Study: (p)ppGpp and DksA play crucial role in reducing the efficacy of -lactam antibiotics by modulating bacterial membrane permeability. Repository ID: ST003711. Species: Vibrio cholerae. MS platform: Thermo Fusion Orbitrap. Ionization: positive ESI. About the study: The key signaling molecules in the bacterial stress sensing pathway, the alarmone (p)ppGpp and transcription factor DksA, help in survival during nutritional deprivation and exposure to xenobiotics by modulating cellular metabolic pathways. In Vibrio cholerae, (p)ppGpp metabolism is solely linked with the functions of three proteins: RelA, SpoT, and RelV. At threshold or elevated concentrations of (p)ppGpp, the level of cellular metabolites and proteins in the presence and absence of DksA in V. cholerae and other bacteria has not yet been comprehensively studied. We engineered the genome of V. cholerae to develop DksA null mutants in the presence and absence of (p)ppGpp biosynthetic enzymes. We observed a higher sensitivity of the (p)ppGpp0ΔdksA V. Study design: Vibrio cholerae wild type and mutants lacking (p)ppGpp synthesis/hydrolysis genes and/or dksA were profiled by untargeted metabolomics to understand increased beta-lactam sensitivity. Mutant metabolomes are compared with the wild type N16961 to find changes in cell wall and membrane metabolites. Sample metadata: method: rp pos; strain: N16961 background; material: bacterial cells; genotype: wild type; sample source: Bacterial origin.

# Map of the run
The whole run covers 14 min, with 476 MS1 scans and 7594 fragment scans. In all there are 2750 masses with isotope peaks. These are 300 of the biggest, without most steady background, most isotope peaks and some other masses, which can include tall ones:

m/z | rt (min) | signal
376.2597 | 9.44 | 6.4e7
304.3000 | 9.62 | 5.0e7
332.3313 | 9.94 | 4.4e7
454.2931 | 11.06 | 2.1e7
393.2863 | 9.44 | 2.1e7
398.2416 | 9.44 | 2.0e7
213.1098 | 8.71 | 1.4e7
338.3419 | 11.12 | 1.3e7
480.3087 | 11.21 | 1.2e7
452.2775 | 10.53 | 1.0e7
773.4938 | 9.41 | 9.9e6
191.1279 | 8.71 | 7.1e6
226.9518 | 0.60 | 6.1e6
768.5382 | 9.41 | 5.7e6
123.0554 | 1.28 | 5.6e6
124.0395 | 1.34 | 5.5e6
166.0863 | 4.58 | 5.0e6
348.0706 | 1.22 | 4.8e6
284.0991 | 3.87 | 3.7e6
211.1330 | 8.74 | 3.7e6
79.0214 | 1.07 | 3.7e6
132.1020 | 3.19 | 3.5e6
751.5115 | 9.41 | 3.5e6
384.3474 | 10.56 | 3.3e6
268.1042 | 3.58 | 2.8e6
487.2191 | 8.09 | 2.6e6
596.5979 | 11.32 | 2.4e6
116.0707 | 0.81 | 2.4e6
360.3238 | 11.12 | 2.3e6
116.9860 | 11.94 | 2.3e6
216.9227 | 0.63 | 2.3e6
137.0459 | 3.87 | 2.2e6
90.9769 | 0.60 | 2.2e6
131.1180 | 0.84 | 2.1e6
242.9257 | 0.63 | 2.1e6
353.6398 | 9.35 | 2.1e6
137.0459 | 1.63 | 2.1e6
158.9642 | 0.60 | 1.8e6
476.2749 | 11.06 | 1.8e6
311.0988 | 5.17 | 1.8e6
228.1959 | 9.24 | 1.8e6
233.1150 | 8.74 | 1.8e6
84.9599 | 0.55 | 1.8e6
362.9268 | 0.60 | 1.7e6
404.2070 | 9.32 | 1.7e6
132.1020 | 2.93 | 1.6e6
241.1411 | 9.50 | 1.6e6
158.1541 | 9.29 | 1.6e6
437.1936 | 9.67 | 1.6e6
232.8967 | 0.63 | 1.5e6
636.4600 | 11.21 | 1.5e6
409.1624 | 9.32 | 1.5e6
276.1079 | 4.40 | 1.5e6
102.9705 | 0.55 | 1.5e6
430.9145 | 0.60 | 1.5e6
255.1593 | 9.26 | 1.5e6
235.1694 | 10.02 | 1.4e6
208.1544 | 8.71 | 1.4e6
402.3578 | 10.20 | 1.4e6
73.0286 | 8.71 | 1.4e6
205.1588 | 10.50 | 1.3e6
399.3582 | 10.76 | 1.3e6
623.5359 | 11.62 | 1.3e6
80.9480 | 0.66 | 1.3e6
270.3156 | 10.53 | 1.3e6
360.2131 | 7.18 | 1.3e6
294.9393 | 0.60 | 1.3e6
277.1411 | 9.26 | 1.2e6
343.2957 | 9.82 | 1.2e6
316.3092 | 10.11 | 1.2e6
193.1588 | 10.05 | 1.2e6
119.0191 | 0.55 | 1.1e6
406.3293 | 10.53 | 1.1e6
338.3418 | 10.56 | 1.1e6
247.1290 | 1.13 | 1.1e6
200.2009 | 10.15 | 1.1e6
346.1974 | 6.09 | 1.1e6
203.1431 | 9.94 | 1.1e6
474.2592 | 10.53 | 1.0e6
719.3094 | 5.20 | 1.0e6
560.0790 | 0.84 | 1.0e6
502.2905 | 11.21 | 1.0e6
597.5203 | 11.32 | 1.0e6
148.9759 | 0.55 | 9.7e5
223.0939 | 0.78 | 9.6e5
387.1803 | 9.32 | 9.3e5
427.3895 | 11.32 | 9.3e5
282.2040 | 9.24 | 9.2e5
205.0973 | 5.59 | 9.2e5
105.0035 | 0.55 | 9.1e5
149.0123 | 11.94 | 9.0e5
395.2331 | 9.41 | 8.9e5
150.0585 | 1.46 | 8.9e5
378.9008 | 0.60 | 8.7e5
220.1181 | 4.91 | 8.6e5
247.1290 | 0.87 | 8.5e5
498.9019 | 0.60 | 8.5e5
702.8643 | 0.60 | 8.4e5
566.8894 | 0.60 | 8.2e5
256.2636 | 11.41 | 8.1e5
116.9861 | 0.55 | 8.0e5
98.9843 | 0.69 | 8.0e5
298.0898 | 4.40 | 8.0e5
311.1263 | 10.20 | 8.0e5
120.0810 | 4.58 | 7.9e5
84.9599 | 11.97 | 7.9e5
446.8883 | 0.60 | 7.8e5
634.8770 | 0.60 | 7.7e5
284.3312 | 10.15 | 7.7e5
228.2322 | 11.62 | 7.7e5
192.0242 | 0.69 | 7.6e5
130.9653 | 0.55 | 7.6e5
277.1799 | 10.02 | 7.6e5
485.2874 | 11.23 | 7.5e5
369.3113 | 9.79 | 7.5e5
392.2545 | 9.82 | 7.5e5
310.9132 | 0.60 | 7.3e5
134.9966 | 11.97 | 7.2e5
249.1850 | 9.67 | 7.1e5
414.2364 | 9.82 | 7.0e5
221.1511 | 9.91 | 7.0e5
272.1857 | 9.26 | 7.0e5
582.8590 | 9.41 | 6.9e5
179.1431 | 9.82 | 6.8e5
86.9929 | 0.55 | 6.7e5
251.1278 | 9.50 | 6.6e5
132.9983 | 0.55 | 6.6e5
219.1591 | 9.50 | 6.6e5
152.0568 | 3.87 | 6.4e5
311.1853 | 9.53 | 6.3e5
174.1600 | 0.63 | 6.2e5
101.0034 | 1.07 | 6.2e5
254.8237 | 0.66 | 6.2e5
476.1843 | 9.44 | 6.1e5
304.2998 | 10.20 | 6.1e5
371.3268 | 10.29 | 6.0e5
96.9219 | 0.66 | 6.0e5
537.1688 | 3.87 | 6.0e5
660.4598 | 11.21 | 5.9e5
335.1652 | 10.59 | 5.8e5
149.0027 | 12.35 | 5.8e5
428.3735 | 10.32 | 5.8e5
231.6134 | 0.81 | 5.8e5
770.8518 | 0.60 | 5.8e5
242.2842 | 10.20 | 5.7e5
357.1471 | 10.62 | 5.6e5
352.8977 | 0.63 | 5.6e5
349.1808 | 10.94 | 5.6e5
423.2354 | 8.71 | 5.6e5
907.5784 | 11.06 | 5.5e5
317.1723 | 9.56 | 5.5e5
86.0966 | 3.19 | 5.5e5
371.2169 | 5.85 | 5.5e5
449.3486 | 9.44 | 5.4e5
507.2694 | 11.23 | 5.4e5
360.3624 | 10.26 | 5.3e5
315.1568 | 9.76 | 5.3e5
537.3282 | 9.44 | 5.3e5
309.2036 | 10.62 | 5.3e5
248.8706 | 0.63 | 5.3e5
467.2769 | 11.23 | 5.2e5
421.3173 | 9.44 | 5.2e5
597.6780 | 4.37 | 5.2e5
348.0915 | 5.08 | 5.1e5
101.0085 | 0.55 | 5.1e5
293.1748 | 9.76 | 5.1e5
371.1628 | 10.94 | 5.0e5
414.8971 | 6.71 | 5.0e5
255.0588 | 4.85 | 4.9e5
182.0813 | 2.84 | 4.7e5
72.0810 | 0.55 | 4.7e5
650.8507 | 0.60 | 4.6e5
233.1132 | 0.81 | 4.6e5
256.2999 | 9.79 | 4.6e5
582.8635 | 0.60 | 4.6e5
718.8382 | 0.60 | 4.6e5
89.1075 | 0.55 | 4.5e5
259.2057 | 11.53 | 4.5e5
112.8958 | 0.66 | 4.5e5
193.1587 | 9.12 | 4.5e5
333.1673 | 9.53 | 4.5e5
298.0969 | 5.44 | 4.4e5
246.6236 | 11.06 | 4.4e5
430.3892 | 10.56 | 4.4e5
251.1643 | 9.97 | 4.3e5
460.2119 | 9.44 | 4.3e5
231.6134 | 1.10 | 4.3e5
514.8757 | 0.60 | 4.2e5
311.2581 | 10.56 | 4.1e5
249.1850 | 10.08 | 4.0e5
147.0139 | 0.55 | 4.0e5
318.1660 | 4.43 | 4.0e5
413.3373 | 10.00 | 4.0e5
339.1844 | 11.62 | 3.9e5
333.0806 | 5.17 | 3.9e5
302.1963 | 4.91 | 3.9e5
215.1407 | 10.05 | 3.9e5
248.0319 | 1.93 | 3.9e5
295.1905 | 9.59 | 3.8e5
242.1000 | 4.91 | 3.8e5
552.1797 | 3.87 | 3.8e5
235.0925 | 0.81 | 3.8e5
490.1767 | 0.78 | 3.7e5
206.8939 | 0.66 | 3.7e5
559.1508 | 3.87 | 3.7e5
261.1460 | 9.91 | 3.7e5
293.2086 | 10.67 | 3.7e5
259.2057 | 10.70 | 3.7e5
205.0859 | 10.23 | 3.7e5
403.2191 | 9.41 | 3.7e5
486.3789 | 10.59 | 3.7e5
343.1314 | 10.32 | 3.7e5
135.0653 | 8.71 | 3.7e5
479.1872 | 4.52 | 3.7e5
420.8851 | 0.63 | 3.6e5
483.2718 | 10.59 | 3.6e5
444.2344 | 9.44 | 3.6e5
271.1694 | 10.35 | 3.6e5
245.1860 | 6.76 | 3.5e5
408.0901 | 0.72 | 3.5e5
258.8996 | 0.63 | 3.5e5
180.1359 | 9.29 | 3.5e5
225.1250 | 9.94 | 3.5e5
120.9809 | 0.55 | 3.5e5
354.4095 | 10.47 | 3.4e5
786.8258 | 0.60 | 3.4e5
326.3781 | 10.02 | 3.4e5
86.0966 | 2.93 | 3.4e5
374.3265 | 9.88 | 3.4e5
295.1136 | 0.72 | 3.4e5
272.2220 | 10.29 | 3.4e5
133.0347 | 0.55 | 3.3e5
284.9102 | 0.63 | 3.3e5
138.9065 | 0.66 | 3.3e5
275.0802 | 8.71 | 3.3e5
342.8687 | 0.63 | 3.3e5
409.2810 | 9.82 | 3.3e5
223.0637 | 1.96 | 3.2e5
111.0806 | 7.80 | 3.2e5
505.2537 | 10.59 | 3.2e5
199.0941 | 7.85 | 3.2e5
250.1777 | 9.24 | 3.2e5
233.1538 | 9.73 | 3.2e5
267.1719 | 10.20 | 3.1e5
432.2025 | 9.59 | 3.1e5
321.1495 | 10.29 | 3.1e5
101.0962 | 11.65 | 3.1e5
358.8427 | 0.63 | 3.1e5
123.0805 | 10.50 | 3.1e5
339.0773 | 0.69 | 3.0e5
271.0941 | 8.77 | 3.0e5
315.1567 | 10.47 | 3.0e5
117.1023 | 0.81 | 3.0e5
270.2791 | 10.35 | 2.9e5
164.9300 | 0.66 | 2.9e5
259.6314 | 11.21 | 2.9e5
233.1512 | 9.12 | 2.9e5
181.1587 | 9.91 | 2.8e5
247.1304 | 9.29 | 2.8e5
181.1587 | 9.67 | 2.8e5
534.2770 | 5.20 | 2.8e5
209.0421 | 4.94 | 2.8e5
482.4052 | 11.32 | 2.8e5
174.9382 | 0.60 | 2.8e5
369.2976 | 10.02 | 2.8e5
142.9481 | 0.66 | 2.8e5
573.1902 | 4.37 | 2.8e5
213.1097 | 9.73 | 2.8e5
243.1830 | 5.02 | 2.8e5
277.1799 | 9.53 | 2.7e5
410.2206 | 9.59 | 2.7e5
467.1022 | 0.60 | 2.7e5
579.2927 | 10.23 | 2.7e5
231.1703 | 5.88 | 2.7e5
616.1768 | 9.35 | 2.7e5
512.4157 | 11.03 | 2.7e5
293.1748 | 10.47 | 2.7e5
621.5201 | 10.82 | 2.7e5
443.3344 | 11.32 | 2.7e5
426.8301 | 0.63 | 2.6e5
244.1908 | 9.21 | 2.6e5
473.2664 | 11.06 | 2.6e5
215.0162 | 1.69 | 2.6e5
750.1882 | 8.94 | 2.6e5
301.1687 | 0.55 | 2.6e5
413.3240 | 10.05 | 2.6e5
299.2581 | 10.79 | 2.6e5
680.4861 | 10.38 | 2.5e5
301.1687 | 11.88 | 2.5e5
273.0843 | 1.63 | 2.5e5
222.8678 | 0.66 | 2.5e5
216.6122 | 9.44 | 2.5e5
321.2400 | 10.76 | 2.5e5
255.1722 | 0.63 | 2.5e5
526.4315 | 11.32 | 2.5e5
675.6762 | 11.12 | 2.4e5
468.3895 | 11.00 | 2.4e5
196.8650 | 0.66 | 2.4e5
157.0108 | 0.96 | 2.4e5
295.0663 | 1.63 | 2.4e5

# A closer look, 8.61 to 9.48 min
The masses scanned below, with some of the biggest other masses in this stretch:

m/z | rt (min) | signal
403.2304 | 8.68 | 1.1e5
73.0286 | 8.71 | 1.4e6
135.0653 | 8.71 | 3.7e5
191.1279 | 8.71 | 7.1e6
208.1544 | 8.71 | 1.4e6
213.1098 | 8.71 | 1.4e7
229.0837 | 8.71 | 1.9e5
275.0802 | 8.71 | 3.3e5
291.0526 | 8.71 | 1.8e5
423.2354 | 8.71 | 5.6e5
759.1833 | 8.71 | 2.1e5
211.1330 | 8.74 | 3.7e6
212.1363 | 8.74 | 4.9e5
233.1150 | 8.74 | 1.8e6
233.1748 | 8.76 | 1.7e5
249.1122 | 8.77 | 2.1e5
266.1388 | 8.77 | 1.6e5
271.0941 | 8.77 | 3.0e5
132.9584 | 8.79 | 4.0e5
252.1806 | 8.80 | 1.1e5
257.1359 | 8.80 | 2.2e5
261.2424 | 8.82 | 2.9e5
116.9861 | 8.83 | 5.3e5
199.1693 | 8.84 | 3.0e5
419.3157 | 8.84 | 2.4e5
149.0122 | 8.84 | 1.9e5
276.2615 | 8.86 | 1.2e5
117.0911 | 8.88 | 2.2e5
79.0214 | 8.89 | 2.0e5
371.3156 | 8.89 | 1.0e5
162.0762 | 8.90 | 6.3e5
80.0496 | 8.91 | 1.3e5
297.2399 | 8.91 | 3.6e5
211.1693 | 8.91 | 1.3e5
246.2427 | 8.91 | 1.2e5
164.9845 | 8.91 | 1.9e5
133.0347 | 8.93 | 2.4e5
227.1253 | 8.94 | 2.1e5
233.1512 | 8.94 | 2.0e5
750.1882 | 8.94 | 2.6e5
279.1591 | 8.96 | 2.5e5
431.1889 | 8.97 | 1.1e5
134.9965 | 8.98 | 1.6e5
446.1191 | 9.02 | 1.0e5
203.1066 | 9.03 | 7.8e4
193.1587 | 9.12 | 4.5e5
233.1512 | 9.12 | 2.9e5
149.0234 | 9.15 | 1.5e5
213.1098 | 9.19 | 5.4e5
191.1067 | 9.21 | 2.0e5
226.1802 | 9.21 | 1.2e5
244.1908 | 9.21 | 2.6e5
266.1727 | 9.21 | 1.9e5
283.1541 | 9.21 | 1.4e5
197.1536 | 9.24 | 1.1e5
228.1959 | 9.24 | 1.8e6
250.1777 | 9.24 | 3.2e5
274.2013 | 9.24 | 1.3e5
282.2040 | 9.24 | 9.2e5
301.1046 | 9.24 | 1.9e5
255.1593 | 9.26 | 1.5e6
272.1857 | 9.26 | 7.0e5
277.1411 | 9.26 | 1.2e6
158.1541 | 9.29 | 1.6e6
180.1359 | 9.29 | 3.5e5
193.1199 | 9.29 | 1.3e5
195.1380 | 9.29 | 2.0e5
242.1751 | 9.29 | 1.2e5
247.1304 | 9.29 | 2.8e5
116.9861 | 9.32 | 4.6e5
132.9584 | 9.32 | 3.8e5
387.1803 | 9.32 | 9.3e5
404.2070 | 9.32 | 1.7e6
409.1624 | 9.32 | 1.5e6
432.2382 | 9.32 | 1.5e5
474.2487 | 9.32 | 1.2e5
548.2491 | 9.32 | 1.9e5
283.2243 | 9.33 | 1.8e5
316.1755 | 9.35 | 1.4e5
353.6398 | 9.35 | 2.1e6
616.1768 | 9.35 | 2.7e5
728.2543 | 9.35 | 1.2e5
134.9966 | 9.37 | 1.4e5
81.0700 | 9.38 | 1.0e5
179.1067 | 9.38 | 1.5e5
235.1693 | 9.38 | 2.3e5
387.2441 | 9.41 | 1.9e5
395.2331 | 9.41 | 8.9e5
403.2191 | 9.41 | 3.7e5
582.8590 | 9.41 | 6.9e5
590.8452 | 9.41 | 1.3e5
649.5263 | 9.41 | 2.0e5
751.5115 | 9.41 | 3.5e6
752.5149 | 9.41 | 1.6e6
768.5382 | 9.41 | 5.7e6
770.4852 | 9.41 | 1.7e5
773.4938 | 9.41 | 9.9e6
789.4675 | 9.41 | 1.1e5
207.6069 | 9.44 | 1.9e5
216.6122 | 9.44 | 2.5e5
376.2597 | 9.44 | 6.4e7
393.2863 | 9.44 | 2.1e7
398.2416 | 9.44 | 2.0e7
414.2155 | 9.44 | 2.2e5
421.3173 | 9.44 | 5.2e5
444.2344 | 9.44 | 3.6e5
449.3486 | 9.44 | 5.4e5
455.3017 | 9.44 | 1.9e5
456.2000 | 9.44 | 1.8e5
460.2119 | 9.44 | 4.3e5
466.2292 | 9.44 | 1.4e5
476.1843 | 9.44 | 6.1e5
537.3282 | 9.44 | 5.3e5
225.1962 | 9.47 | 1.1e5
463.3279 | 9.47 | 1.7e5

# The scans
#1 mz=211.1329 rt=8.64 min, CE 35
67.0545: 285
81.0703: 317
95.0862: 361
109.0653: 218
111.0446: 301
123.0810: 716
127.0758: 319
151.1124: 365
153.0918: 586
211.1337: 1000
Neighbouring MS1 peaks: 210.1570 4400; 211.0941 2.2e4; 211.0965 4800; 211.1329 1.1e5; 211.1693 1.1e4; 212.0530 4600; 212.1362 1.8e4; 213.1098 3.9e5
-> Ion C12H19O3+, likely [M+H]+ of C12H18O3; structure open. Estimated probability 0.82.
Candidates for C12H18O3 [M+H]+, with the chance of each: CC1=C(C)C2(C)OC2(C)OC2(C)OC12C (6%); Hexamethylcyclohexane-1,3,5-trione, CC1(C)C(=O)C(C)(C)C(=O)C(C)(C)C1=O (4%); 2-acetyl-2-butylcyclohexane-1,4-dione, CCCCC1(C(C)=O)CC(=O)CCC1=O (4%); 2-acetyl-4,4,6,6-tetramethylcyclohexane-1,3-dione, CC(=O)C1C(=O)C(C)(C)CC(C)(C)C1=O (3%); not listed (83%)
Peaks: 211.1337 C12H19O3+ precursor; 153.0918 C9H13O2+; 151.1124 C10H15O+; 127.0758 C7H11O2+; 123.0810 C8H11O+; 111.0446 C6H7O2+; 109.0653 C7H9O+; 95.0862 C7H11+; 81.0703 C6H9+; 67.0545 C5H7+

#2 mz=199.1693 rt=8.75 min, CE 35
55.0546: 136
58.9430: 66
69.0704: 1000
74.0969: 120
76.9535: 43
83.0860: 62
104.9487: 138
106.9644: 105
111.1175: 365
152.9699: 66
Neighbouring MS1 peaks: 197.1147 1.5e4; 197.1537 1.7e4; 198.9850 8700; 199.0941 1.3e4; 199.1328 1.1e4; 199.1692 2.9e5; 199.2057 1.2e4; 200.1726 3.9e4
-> The ion is C12H23O2+. Estimated probability 1.00.
Peaks: 111.1175 C8H15+; 83.0860 C6H11+; 69.0704 C5H9+; 55.0546 C4H7+

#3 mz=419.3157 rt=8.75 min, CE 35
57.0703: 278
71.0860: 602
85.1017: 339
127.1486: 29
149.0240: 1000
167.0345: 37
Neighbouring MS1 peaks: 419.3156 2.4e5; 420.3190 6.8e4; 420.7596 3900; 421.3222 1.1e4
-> Formula only (level 4): C26H42O4, [M+H]+.
Peaks: 149.0240 C8H5O3+; 85.1017 C6H13+; 71.0860 C5H11+; 57.0703 C4H9+

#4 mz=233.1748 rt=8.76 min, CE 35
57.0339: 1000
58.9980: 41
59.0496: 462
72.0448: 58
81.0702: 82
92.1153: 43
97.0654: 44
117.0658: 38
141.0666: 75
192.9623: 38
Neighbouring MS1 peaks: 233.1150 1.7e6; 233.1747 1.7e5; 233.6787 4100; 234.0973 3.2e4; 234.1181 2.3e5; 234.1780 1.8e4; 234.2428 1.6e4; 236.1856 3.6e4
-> The ion is C12H25O4+. Estimated probability 0.98.
Candidates, with the chance of each: C=CCOCC(C)OCC(C)OCC(C)O as [M+H]+ (5%); Tetrapropylene glycol, CC(O)COC(C)COC(C)COC(C)CO as [M+H-H2O]+ (5%); not listed (90%)
Peaks: 97.0654 C6H9O+; 81.0702 C6H9+; 59.0496 C3H7O+; 57.0339 C3H5O+

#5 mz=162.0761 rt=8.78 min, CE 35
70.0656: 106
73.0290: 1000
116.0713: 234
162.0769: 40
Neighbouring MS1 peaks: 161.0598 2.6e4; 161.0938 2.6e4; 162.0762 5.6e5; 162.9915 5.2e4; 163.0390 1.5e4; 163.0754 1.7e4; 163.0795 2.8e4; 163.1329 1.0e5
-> The ion is C6H12NO4+. Estimated probability 0.99.
Peaks: 162.0769 C6H12NO4+ precursor; 116.0713 C5H10NO2+; 73.0290 C3H5O2+; 70.0656 C4H8N+

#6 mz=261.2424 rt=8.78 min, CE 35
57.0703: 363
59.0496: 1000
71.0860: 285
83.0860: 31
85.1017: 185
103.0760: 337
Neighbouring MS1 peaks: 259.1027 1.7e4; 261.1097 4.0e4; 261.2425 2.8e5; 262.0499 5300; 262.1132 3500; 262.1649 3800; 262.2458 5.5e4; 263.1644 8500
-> Ion C15H33O3+, likely [M+H]+ of C15H32O3; structure open. Estimated probability 0.97. Likely class: Organooxygen compounds.
Candidates for C15H32O3 [M+H]+, with the chance of each: 1-[2-(2-methoxyethoxy)ethoxy]decane, CCCCCCCCCCOCCOCCOC (45%); not listed (55%)
Peaks: 103.0760 C5H11O2+; 85.1017 C6H13+; 71.0860 C5H11+; 59.0496 C3H7O+; 57.0703 C4H9+

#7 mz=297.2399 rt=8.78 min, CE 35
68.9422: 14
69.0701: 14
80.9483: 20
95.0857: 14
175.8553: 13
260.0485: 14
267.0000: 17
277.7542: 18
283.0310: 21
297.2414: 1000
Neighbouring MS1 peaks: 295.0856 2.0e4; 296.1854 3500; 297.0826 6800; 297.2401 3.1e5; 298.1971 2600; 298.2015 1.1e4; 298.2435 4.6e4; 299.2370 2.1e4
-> The ion is C16H34NaO3+. This ion alone may not settle the call.

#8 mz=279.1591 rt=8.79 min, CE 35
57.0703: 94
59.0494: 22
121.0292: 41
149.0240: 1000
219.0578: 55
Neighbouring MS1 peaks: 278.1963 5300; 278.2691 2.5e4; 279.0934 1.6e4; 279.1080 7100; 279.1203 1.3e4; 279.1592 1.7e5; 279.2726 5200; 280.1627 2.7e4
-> [M+H]+ of C16H22O4; probably Dibutyl phthalate, CCCCOC(=O)c1ccccc1C(=O)OCCCC or a near isomer. Estimated probability 0.82. Likely class: Benzene and substituted derivatives.
Peaks: 149.0240 C8H5O3+; 121.0292 C7H5O2+; 57.0703 C4H9+

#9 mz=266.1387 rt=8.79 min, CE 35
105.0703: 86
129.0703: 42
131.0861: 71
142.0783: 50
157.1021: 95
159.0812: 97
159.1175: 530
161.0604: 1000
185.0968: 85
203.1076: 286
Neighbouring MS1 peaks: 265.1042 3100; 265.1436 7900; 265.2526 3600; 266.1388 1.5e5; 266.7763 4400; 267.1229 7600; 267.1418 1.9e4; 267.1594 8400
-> The ion is C14H20NO4+. Estimated probability 1.00.
Peaks: 203.1076 C13H15O2+; 185.0968 C13H13O+; 161.0604 C10H9O2+; 159.1175 C12H15+; 159.0812 C11H11O+; 157.1021 C12H13+; 131.0861 C10H11+; 129.0703 C10H9+; 105.0703 C8H9+

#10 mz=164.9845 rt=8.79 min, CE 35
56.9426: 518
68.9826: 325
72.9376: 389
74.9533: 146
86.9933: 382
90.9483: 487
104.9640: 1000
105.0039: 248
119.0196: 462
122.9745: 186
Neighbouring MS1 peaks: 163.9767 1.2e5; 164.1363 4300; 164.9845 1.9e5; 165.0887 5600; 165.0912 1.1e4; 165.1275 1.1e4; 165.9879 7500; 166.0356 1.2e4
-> Reads as inorganic or metal-containing ion. Estimated probability 0.80.

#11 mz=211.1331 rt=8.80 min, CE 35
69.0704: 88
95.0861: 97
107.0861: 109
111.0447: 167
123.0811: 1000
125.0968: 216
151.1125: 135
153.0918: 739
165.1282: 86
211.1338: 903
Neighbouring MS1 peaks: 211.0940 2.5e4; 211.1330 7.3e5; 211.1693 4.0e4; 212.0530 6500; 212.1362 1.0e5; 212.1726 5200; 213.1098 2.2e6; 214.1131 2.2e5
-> The ion is C12H19O3+. Estimated probability 1.00.
Peaks: 211.1338 C12H19O3+ precursor; 165.1282 C11H17O+; 153.0918 C9H13O2+; 151.1125 C10H15O+; 125.0968 C8H13O+; 123.0811 C8H11O+; 111.0447 C6H7O2+; 107.0861 C8H11+; 95.0861 C7H11+; 69.0704 C5H9+

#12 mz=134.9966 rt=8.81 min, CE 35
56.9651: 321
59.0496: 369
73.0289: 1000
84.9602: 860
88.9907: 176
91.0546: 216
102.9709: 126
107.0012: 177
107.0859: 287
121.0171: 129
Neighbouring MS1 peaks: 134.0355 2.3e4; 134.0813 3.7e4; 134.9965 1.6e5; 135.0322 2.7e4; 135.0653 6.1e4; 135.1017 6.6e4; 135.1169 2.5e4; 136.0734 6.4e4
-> Reads as metal adduct ion. This scan alone may not settle the call. Estimated probability 0.83. The spectrum may be mixed.

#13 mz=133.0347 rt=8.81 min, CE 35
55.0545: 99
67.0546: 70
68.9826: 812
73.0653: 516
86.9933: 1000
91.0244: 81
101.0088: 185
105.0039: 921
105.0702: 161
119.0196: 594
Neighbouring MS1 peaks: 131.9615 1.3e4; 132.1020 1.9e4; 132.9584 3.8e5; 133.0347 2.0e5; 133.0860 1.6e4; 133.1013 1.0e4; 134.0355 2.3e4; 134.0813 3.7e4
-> Likely magnesium adduct ion: MgC3H9O4+. Estimated probability 0.97. The spectrum may be mixed.

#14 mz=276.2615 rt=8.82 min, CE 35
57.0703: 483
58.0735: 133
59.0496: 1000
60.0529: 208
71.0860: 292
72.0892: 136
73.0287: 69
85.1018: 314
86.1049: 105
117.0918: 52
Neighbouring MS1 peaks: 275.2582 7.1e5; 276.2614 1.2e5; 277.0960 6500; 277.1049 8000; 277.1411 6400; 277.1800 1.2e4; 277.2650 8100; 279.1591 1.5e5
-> Ion C16H35O3+, likely [M+H]+ of C16H34O3; structure open. The selected precursor is its M+1 isotope peak. Estimated probability 0.92.

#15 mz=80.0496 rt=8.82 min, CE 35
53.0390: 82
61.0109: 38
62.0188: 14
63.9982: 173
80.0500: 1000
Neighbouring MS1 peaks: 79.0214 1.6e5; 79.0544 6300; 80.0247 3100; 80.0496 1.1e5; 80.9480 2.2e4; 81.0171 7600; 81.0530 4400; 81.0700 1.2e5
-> Tentative composition C5H6N+.

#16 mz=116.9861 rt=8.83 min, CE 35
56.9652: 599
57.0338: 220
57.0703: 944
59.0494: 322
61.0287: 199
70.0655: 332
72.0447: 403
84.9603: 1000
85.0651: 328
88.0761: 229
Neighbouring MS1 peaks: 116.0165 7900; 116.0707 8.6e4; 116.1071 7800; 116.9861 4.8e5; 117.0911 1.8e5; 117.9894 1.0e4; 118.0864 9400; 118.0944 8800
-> Reads as inorganic or metal-containing ion. This scan alone may not settle the call. Estimated probability 0.78.

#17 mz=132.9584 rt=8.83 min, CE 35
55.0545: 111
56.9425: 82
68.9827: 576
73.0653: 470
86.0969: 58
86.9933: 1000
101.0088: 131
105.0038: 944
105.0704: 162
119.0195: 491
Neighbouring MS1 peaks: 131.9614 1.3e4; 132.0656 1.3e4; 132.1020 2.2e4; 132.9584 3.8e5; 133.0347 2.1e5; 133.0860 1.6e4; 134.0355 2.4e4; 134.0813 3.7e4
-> Unassigned.

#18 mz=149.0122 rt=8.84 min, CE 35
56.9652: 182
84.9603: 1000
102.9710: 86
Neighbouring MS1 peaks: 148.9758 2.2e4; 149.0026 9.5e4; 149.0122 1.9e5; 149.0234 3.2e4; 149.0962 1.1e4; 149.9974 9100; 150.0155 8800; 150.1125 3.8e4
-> Likely calcium adduct ion: CaC3H9O4+. Estimated probability 0.96.

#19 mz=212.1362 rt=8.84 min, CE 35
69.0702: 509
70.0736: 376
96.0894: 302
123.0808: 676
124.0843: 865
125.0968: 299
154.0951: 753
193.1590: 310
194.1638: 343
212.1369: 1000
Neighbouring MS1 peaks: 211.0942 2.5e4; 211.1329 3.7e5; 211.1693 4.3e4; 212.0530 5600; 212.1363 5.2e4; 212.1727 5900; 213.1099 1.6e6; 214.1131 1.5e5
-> The ion is C12H19O3+. The selected precursor is its M+1 isotope peak.

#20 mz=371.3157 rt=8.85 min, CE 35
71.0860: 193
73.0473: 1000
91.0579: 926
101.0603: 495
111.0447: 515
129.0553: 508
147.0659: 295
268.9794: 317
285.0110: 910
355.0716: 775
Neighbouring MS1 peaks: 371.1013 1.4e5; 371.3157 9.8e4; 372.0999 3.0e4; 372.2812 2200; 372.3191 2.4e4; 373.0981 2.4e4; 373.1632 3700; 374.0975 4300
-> The ion is C22H43O4+. Some main peaks are unassigned, so the spectrum may be mixed. The spectrum may be mixed.

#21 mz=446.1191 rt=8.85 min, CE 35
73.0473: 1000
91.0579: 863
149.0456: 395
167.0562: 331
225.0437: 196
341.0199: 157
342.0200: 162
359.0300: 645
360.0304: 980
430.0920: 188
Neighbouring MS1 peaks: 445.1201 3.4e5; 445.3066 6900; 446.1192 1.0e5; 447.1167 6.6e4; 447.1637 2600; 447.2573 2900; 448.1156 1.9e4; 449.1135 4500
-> Reads as siloxane background ion. Estimated probability 0.95.

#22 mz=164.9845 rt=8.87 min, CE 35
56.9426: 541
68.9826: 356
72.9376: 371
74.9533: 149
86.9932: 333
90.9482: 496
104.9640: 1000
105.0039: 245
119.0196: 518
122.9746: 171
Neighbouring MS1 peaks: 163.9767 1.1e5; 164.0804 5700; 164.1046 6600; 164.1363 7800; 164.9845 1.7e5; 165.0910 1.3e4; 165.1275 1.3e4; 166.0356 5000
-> Reads as inorganic or metal-containing ion. Estimated probability 0.80.

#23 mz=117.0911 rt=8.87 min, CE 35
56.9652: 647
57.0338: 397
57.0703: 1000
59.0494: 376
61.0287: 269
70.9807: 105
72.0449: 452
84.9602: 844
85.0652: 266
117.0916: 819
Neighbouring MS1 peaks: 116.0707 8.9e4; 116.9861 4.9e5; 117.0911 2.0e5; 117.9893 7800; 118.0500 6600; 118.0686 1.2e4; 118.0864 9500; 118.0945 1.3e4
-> Ion C6H13O2+, likely [M+H]+ of C6H12O2; structure open. Estimated probability 0.89. The spectrum may be mixed.
Candidates for C6H12O2 [M+H]+, with the chance of each: Methyl (R)-2-methylbutanoate, CCC(C)C(=O)OC (47%); Methyl isovalerate, COC(=O)CC(C)C (6%); Methyl pentanoate, CCCCC(=O)OC (4%); not listed (43%)
Peaks: 117.0916 C6H13O2+ precursor; 85.0652 C5H9O+; 61.0287 C2H5O2+; 59.0494 C3H7O+; 57.0703 C4H9+; 57.0338 C3H5O+

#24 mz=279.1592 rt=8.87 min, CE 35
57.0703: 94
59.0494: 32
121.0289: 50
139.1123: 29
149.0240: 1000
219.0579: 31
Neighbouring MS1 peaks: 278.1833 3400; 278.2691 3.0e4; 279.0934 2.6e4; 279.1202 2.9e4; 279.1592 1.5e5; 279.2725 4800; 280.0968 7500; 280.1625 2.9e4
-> [M+H]+ of C16H22O4; probably Dibutyl phthalate, CCCCOC(=O)c1ccccc1C(=O)OCCCC or a near isomer. Estimated probability 0.82. Likely class: Benzene and substituted derivatives.
Peaks: 149.0240 C8H5O3+; 121.0289 C7H5O2+; 57.0703 C4H9+

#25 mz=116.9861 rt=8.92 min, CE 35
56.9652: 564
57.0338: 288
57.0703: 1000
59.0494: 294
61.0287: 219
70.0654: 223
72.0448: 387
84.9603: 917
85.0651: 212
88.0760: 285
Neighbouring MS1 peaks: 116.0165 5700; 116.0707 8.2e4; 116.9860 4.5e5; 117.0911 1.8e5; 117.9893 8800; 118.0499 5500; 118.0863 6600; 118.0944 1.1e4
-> Reads as inorganic or metal-containing ion. This scan alone may not settle the call. Estimated probability 0.78.

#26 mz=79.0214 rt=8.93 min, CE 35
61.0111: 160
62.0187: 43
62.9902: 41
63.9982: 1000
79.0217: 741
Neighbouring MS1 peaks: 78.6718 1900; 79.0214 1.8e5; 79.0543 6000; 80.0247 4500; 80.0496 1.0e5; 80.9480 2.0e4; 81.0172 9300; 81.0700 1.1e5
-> Dimethyl sulfoxide, C[S+](C)[O-]; C2H6OS, [M+H]+. No standard was run. Estimated probability 0.90.
Candidates for C2H6OS [M+H]+, with the chance of each: Dimethyl sulfoxide, C[S+](C)[O-] (90%); not listed (10%)
Peaks: 79.0217 C2H7OS+ precursor; 62.9902 CH3OS+; 61.0111 C2H5S+

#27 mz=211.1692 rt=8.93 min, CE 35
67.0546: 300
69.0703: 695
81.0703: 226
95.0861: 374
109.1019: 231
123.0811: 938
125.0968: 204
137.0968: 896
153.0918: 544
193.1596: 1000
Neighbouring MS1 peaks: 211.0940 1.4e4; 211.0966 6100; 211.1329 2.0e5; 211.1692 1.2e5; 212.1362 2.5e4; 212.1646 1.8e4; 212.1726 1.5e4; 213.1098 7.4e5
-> Ion C13H23O2+, likely [M+H]+ of C13H22O2; structure open. Estimated probability 0.96.
Peaks: 193.1596 C13H21O+; 153.0918 C9H13O2+; 137.0968 C9H13O+; 125.0968 C8H13O+; 123.0811 C8H11O+; 109.1019 C8H13+; 95.0861 C7H11+; 81.0703 C6H9+; 69.0703 C5H9+; 67.0546 C5H7+

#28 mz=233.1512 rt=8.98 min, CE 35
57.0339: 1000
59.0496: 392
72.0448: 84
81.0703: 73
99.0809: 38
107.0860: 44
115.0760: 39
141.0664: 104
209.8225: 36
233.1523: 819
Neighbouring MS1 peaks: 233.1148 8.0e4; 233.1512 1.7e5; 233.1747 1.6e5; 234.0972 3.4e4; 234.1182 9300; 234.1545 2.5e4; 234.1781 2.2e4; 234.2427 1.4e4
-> Ion C13H22NaO2+, likely [M+Na]+ of C13H22O2; structure open. This ion alone may not settle the call. Estimated probability 0.89. The spectrum may be mixed.
Peaks: 233.1523 C13H22NaO2+ precursor; 107.0860 C8H11+; 81.0703 C6H9+; 59.0496 C3H7O+; 57.0339 C3H5O+

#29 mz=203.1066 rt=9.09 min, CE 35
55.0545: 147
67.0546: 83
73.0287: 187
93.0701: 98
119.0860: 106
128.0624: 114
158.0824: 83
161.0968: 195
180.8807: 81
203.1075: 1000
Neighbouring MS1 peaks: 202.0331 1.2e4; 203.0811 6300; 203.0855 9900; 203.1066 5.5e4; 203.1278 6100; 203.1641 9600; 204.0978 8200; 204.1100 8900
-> Tentative composition C13H15O2+. Estimated probability 0.74.
Candidates for C13H14O2 [M+H]+, with the chance of each: 2,4-dimethyltricyclo[6.2.1.02,7]undeca-4,9-diene-3,6-dione, CC1=CC(=O)C2C3C=CC(C3)C2(C)C1=O (8%); CC(=O)c1ccc2c(c1)C=CC(C)(C)O2 (7%); octadecanoyl-[ACP], C=C(C)C1Cc2cc(C(C)=O)ccc2O1 (7%); not listed (78%)
Peaks: 203.1075 C13H15O2+ precursor; 161.0968 C11H13O+; 128.0624 C10H8+•; 119.0860 C9H11+; 93.0701 C7H9+; 73.0287 C3H5O2+; 67.0546 C5H7+; 55.0545 C4H7+

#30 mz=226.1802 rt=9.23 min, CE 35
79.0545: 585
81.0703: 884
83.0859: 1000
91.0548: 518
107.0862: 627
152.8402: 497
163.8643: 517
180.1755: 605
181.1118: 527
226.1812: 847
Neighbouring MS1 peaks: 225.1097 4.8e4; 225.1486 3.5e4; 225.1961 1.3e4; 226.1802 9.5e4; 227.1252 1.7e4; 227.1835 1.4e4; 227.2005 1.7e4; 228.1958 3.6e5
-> The ion is C13H24NO2+. Estimated probability 0.93.
Peaks: 226.1812 C13H24NO2+ precursor; 180.1755 C12H22N+; 107.0862 C8H11+; 91.0548 C7H7+; 83.0859 C6H11+; 81.0703 C6H9+; 79.0545 C6H7+

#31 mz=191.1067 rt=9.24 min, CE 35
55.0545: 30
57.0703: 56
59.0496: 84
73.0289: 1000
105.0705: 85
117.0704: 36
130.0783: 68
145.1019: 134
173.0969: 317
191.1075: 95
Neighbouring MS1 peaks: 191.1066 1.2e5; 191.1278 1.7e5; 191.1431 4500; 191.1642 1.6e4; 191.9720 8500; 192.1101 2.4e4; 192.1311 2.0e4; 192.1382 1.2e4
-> The ion is C12H15O2+. Estimated probability 0.99.
Peaks: 191.1075 C12H15O2+ precursor; 173.0969 C12H13O+; 145.1019 C11H13+; 105.0705 C8H9+; 73.0289 C3H5O2+; 59.0496 C3H7O+; 57.0703 C4H9+

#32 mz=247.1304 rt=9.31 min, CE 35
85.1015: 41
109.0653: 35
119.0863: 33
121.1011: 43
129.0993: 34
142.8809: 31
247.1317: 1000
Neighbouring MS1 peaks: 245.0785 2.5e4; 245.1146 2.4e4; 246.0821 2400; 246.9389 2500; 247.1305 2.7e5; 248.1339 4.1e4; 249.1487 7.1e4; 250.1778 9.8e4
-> The ion is C13H20NaO3+. This ion alone may not settle the call. Estimated probability 0.94.
Peaks: 247.1317 C13H20NaO3+ precursor; 121.1011 C9H13+; 119.0863 C9H11+; 109.0653 C7H9O+; 85.1015 C6H13+

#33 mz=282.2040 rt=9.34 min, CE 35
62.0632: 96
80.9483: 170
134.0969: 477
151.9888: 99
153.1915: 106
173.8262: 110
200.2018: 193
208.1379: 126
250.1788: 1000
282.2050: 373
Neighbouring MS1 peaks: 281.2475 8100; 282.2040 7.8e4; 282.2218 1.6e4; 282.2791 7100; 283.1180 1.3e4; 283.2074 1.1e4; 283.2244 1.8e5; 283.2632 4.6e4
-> Candidate ion formulas, none certain: C14H29NNaO3+ 0.08. Mass differences fit CH4O to 250.1788.

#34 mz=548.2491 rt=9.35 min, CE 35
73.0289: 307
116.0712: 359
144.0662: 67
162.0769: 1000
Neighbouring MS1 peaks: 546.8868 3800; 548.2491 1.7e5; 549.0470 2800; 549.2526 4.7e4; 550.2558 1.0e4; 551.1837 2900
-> Formula only (level 4): ion C28H38NO10+; adduct uncertain.
Peaks: 162.0769 C6H12NO4+; 73.0289 C3H5O2+

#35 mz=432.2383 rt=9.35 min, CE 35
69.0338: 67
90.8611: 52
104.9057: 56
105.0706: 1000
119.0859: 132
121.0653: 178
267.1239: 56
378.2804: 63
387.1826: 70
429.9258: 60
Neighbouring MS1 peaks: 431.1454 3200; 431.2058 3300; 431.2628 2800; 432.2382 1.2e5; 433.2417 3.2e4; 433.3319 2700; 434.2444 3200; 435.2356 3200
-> Tentative composition C24H34NO6+. Estimated probability 0.85.
Peaks: 387.1826 C22H27O6+; 267.1239 C14H19O5+; 121.0653 C8H9O+; 119.0859 C9H11+; 105.0706 C8H9+; 69.0338 C4H5O+

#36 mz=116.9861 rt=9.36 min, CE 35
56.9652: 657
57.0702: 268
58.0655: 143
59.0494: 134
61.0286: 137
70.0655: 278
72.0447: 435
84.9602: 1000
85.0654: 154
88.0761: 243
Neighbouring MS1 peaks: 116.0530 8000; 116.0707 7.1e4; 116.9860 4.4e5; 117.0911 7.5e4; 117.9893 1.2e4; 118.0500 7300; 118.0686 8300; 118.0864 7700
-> Reads as inorganic or metal-containing ion. This scan alone may not settle the call. Estimated probability 0.78.

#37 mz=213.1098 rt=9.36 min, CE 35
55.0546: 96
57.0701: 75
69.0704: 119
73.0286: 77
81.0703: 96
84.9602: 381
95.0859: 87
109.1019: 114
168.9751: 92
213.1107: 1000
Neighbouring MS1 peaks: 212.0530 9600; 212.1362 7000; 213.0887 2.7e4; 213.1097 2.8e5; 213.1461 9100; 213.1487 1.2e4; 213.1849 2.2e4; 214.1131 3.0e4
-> Ion C9H18NaO4+, likely [M+Na]+ of C9H18O4; structure open. This ion alone may not settle the call. Estimated probability 0.88.
Peaks: 213.1107 C9H18NaO4+ precursor; 109.1019 C8H13+; 95.0859 C7H11+; 81.0703 C6H9+; 73.0286 C3H5O2+; 69.0704 C5H9+; 57.0701 C4H9+; 55.0546 C4H7+

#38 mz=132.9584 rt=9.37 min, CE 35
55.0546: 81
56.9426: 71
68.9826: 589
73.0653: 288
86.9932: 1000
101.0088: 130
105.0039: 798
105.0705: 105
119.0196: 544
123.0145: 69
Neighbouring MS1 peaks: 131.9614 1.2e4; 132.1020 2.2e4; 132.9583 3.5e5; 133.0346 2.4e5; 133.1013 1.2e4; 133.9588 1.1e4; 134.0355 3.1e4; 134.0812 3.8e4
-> No confident match or formula.

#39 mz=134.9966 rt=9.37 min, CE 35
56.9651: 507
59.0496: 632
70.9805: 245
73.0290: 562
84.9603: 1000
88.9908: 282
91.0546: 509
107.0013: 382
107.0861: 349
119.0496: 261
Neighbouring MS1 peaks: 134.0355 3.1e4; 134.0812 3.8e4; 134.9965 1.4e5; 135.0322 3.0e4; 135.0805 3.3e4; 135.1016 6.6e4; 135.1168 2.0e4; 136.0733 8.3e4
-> Reads as metal adduct ion. This scan alone may not settle the call. Estimated probability 0.83. The spectrum may be mixed.

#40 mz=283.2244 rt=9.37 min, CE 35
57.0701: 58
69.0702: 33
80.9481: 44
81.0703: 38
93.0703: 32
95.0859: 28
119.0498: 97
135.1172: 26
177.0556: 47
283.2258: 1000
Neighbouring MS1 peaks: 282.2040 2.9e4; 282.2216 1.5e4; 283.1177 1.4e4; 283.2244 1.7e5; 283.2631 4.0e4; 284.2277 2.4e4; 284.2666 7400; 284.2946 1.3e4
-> The ion is C15H32NaO3+. This ion alone may not settle the call.

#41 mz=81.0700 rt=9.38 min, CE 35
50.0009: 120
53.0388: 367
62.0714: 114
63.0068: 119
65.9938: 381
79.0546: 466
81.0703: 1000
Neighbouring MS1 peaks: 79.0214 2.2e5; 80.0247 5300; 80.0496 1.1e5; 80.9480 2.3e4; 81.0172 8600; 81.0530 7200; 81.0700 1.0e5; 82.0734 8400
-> The ion is C6H9+. This scan alone may not settle the call.

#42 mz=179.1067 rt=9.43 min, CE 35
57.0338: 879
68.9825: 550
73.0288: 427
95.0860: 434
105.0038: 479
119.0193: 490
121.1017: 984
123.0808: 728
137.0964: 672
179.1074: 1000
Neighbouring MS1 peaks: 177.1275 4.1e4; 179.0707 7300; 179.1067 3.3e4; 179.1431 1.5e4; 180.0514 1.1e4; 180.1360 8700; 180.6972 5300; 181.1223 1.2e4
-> Ion C11H15O2+, likely [M+H]+ of C11H14O2; structure open. Estimated probability 0.92.
Candidates for C11H14O2 [M+H]+, with the chance of each: 1-phenylethyl propionate, CCC(=O)OC(C)c1ccccc1 (47%); not listed (53%)
Peaks: 179.1074 C11H15O2+ precursor; 137.0964 C9H13O+; 123.0808 C8H11O+; 121.1017 C9H13+; 95.0860 C7H11+; 73.0288 C3H5O2+; 57.0338 C3H5O+

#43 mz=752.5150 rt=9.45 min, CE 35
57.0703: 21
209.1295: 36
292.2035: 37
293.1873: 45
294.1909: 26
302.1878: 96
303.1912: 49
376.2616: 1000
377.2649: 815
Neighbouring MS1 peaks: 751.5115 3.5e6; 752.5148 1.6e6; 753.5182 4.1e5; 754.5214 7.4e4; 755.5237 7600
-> Tentative composition C42H67N6O6+. The selected precursor is its M+1 isotope peak. Estimated probability 0.79.

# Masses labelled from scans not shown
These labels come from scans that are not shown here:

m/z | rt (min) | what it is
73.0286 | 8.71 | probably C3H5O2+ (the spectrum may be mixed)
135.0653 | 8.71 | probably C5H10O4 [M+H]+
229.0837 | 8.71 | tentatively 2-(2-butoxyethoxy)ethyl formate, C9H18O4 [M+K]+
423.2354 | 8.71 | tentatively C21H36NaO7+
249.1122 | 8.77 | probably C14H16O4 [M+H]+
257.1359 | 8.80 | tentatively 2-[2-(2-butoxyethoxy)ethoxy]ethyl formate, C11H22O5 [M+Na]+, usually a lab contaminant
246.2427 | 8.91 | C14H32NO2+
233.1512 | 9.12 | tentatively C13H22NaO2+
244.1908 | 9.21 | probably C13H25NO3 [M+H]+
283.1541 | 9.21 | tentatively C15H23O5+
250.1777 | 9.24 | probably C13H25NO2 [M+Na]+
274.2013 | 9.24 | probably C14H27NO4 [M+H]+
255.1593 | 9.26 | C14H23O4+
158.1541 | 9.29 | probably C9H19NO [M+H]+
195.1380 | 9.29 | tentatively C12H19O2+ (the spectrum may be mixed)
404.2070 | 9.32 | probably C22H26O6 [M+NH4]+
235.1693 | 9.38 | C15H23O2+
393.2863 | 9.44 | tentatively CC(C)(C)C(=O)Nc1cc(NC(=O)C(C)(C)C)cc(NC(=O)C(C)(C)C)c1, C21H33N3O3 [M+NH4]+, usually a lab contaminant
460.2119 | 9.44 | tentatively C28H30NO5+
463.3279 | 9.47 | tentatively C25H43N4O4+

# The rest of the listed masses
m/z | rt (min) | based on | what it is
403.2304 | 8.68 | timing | probably [2M+Na]+ of the molecule that gives 229.0837 (tentatively 2-(2-butoxyethoxy)ethyl formate)
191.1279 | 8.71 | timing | probably [M+H]+ of the molecule that gives 229.0837 (tentatively 2-(2-butoxyethoxy)ethyl formate)
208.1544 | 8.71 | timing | probably [M+NH4]+ of the molecule that gives 229.0837 (tentatively 2-(2-butoxyethoxy)ethyl formate)
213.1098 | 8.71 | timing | probably [M+Na]+ of the molecule that gives 229.0837 (tentatively 2-(2-butoxyethoxy)ethyl formate)
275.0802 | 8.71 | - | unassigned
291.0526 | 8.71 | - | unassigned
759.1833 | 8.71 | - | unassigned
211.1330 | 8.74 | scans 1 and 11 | probably C12H18O3 [M+H]+
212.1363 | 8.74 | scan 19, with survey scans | probably an isotope peak of 211.1330
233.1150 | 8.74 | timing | probably [M+Na]+ of the molecule that gives 211.1330 (C12H18O3)
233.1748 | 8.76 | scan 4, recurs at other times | C12H25O4+ (perhaps background, or a peak's tail)
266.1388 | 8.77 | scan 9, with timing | probably [M+NH4]+ of the molecule that gives 249.1122 (C14H16O4)
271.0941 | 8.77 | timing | probably [M+Na]+ of the molecule that gives 249.1122 (C14H16O4)
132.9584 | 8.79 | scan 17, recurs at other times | unassigned (perhaps background, or a peak's tail)
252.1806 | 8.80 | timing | probably [M+NH4]+ of the molecule that gives 257.1359 (tentatively 2-[2-(2-butoxyethoxy)ethoxy]ethyl formate), usually a lab contaminant
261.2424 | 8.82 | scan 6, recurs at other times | probably C15H32O3 [M+H]+ (perhaps background, or a peak's tail)
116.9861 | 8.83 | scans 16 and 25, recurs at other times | probably an inorganic or metal-containing ion (perhaps background, or a peak's tail)
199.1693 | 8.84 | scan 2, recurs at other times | C12H23O2+ (perhaps background, or a peak's tail)
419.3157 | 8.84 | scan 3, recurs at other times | probably C26H42O4 [M+H]+ (perhaps background, or a peak's tail)
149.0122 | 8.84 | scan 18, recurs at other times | probably a calcium adduct ion (perhaps background, or a peak's tail)
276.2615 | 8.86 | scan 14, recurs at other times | perhaps an isotope peak of C16H35O3+ (perhaps background, or a peak's tail)
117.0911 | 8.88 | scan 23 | probably C6H12O2 [M+H]+ (the spectrum may be mixed)
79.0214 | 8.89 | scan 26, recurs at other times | Dimethyl sulfoxide, C2H6OS [M+H]+, usually a lab contaminant (perhaps background, or a peak's tail)
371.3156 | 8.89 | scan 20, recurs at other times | probably C22H43O4+ (the spectrum may be mixed) (perhaps background, or a peak's tail)
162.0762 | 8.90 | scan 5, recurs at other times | C6H12NO4+ (perhaps background, or a peak's tail)
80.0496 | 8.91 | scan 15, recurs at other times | tentatively C5H6N+ (perhaps background, or a peak's tail)
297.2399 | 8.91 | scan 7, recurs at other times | probably C16H34NaO3+ (perhaps background, or a peak's tail)
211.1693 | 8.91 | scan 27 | probably C13H22O2 [M+H]+
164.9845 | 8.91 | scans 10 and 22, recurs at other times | probably an inorganic or metal-containing ion (perhaps background, or a peak's tail)
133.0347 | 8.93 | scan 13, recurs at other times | probably a magnesium adduct ion (perhaps background, or a peak's tail)
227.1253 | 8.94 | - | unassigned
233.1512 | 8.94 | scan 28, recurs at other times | probably C13H22O2 [M+Na]+ (the spectrum may be mixed) (perhaps background, or a peak's tail)
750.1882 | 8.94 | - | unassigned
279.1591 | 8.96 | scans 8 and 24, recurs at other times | likely Dibutyl phthalate or an isomer, C16H22O4 [M+H]+, usually a lab contaminant (perhaps background, or a peak's tail)
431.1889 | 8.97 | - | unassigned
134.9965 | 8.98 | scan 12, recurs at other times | probably a metal adduct ion (perhaps background, or a peak's tail)
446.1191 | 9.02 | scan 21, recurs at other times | probably a siloxane background ion (perhaps background, or a peak's tail)
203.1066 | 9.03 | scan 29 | tentatively C13H15O2+
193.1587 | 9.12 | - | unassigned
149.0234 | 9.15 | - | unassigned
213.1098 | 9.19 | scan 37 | probably C9H18O4 [M+Na]+
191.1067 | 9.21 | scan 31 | C12H15O2+
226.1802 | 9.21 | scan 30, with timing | probably [M+H-H2O]+ of the molecule that gives 244.1908 (C13H25NO3)
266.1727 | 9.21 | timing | probably [M+Na]+ of the molecule that gives 244.1908 (C13H25NO3)
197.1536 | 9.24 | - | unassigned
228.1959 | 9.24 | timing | probably [M+H]+ of the molecule that gives 250.1777 (C13H25NO2)
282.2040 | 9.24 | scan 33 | unassigned
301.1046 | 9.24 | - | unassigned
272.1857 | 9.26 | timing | probably [M+NH4]+ of the molecule that gives 255.1593 (C14H22O4)
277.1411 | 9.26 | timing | probably [M+Na]+ of the molecule that gives 255.1593 (C14H22O4)
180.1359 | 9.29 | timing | probably [M+Na]+ of the molecule that gives 158.1541 (C9H19NO)
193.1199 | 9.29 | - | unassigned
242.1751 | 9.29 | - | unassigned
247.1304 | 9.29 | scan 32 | probably C13H20NaO3+
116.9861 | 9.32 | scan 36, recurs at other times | probably an inorganic or metal-containing ion (perhaps background, or a peak's tail)
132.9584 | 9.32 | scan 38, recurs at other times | unassigned (perhaps background, or a peak's tail)
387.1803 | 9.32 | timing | probably [M+H]+ of the molecule that gives 404.2070 (C22H26O6)
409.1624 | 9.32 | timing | probably [M+Na]+ of the molecule that gives 404.2070 (C22H26O6)
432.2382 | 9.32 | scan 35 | tentatively C24H34NO6+
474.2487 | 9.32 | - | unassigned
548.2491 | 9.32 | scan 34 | C28H38NO10+
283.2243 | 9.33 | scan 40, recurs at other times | probably C15H32NaO3+ (perhaps background, or a peak's tail)
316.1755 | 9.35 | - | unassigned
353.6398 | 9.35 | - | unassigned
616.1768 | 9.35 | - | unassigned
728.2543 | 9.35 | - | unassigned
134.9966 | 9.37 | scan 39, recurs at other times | probably a metal adduct ion (perhaps background, or a peak's tail)
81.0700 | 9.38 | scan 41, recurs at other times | probably C6H9+ (perhaps background, or a peak's tail)
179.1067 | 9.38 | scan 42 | probably C11H14O2 [M+H]+, in a PEG-type series, so probably a contaminant
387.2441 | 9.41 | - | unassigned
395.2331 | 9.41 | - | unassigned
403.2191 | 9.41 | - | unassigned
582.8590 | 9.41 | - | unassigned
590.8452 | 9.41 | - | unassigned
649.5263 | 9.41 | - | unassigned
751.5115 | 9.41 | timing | probably [2M+H]+ of the molecule that gives 393.2863 (C21H33N3O3), usually a lab contaminant
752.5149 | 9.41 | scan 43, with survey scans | probably an isotope peak of 751.5115
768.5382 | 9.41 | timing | probably [2M+NH4]+ of the molecule that gives 393.2863 (C21H33N3O3), usually a lab contaminant
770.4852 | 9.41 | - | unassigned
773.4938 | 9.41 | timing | probably [2M+Na]+ of the molecule that gives 393.2863 (C21H33N3O3), usually a lab contaminant
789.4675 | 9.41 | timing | probably [2M+K]+ of the molecule that gives 393.2863 (C21H33N3O3), usually a lab contaminant
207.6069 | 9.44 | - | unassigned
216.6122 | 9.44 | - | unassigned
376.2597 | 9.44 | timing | probably [M+H]+ of the molecule that gives 393.2863 (C21H33N3O3), usually a lab contaminant
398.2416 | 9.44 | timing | probably [M+Na]+ of the molecule that gives 393.2863 (C21H33N3O3), usually a lab contaminant
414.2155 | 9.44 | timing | probably [M+K]+ of the molecule that gives 393.2863 (C21H33N3O3), usually a lab contaminant
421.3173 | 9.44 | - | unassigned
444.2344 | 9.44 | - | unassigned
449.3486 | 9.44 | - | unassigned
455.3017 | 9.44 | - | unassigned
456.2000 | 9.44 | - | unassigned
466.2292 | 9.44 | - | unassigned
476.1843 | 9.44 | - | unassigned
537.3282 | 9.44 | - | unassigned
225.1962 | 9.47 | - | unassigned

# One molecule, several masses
- At 8.71 min, 5 masses probably come from one molecule, tentatively 2-(2-butoxyethoxy)ethyl formate (C9H18O4): 229.0837 [M+K]+, 191.1279 [M+H]+, 213.1098 [M+Na]+, 208.1544 [M+NH4]+ and 403.2304 [2M+Na]+.
- At 8.74 min, 2 masses probably come from one molecule, C12H18O3: 211.1330 [M+H]+ and 233.1150 [M+Na]+.
- At 8.77 min, 3 masses probably come from one molecule, C14H16O4: 249.1122 [M+H]+, 271.0941 [M+Na]+ and 266.1388 [M+NH4]+.
- At 8.80 min, 2 masses probably come from one molecule, tentatively 2-[2-(2-butoxyethoxy)ethoxy]ethyl formate (C11H22O5), usually a lab contaminant: 257.1359 [M+Na]+ and 252.1806 [M+NH4]+.
- At 9.21 min, 3 masses probably come from one molecule, C13H25NO3: 244.1908 [M+H]+, 266.1727 [M+Na]+ and 226.1802 [M+H-H2O]+.
- At 9.24 min, 2 masses probably come from one molecule, C13H25NO2: 250.1777 [M+Na]+ and 228.1959 [M+H]+.
- At 9.26 min, 3 masses probably come from one molecule, C14H22O4: 255.1593 [M+H]+, 277.1411 [M+Na]+ and 272.1857 [M+NH4]+.
- At 9.29 min, 2 masses probably come from one molecule, C9H19NO: 158.1541 [M+H]+ and 180.1359 [M+Na]+.
- At 9.32 min, 3 masses probably come from one molecule, C22H26O6: 404.2070 [M+NH4]+, 387.1803 [M+H]+ and 409.1624 [M+Na]+.
- At 9.44 min, 8 masses probably come from one molecule, tentatively CC(C)(C)C(=O)Nc1cc(NC(=O)C(C)(C)C)cc(NC(=O)C(C)(C)C)c1 (C21H33N3O3), usually a lab contaminant: 393.2863 [M+NH4]+, 376.2597 [M+H]+, 398.2416 [M+Na]+, 414.2155 [M+K]+, 751.5115 [2M+H]+, 773.4938 [2M+Na]+, 768.5382 [2M+NH4]+ and 789.4675 [2M+K]+.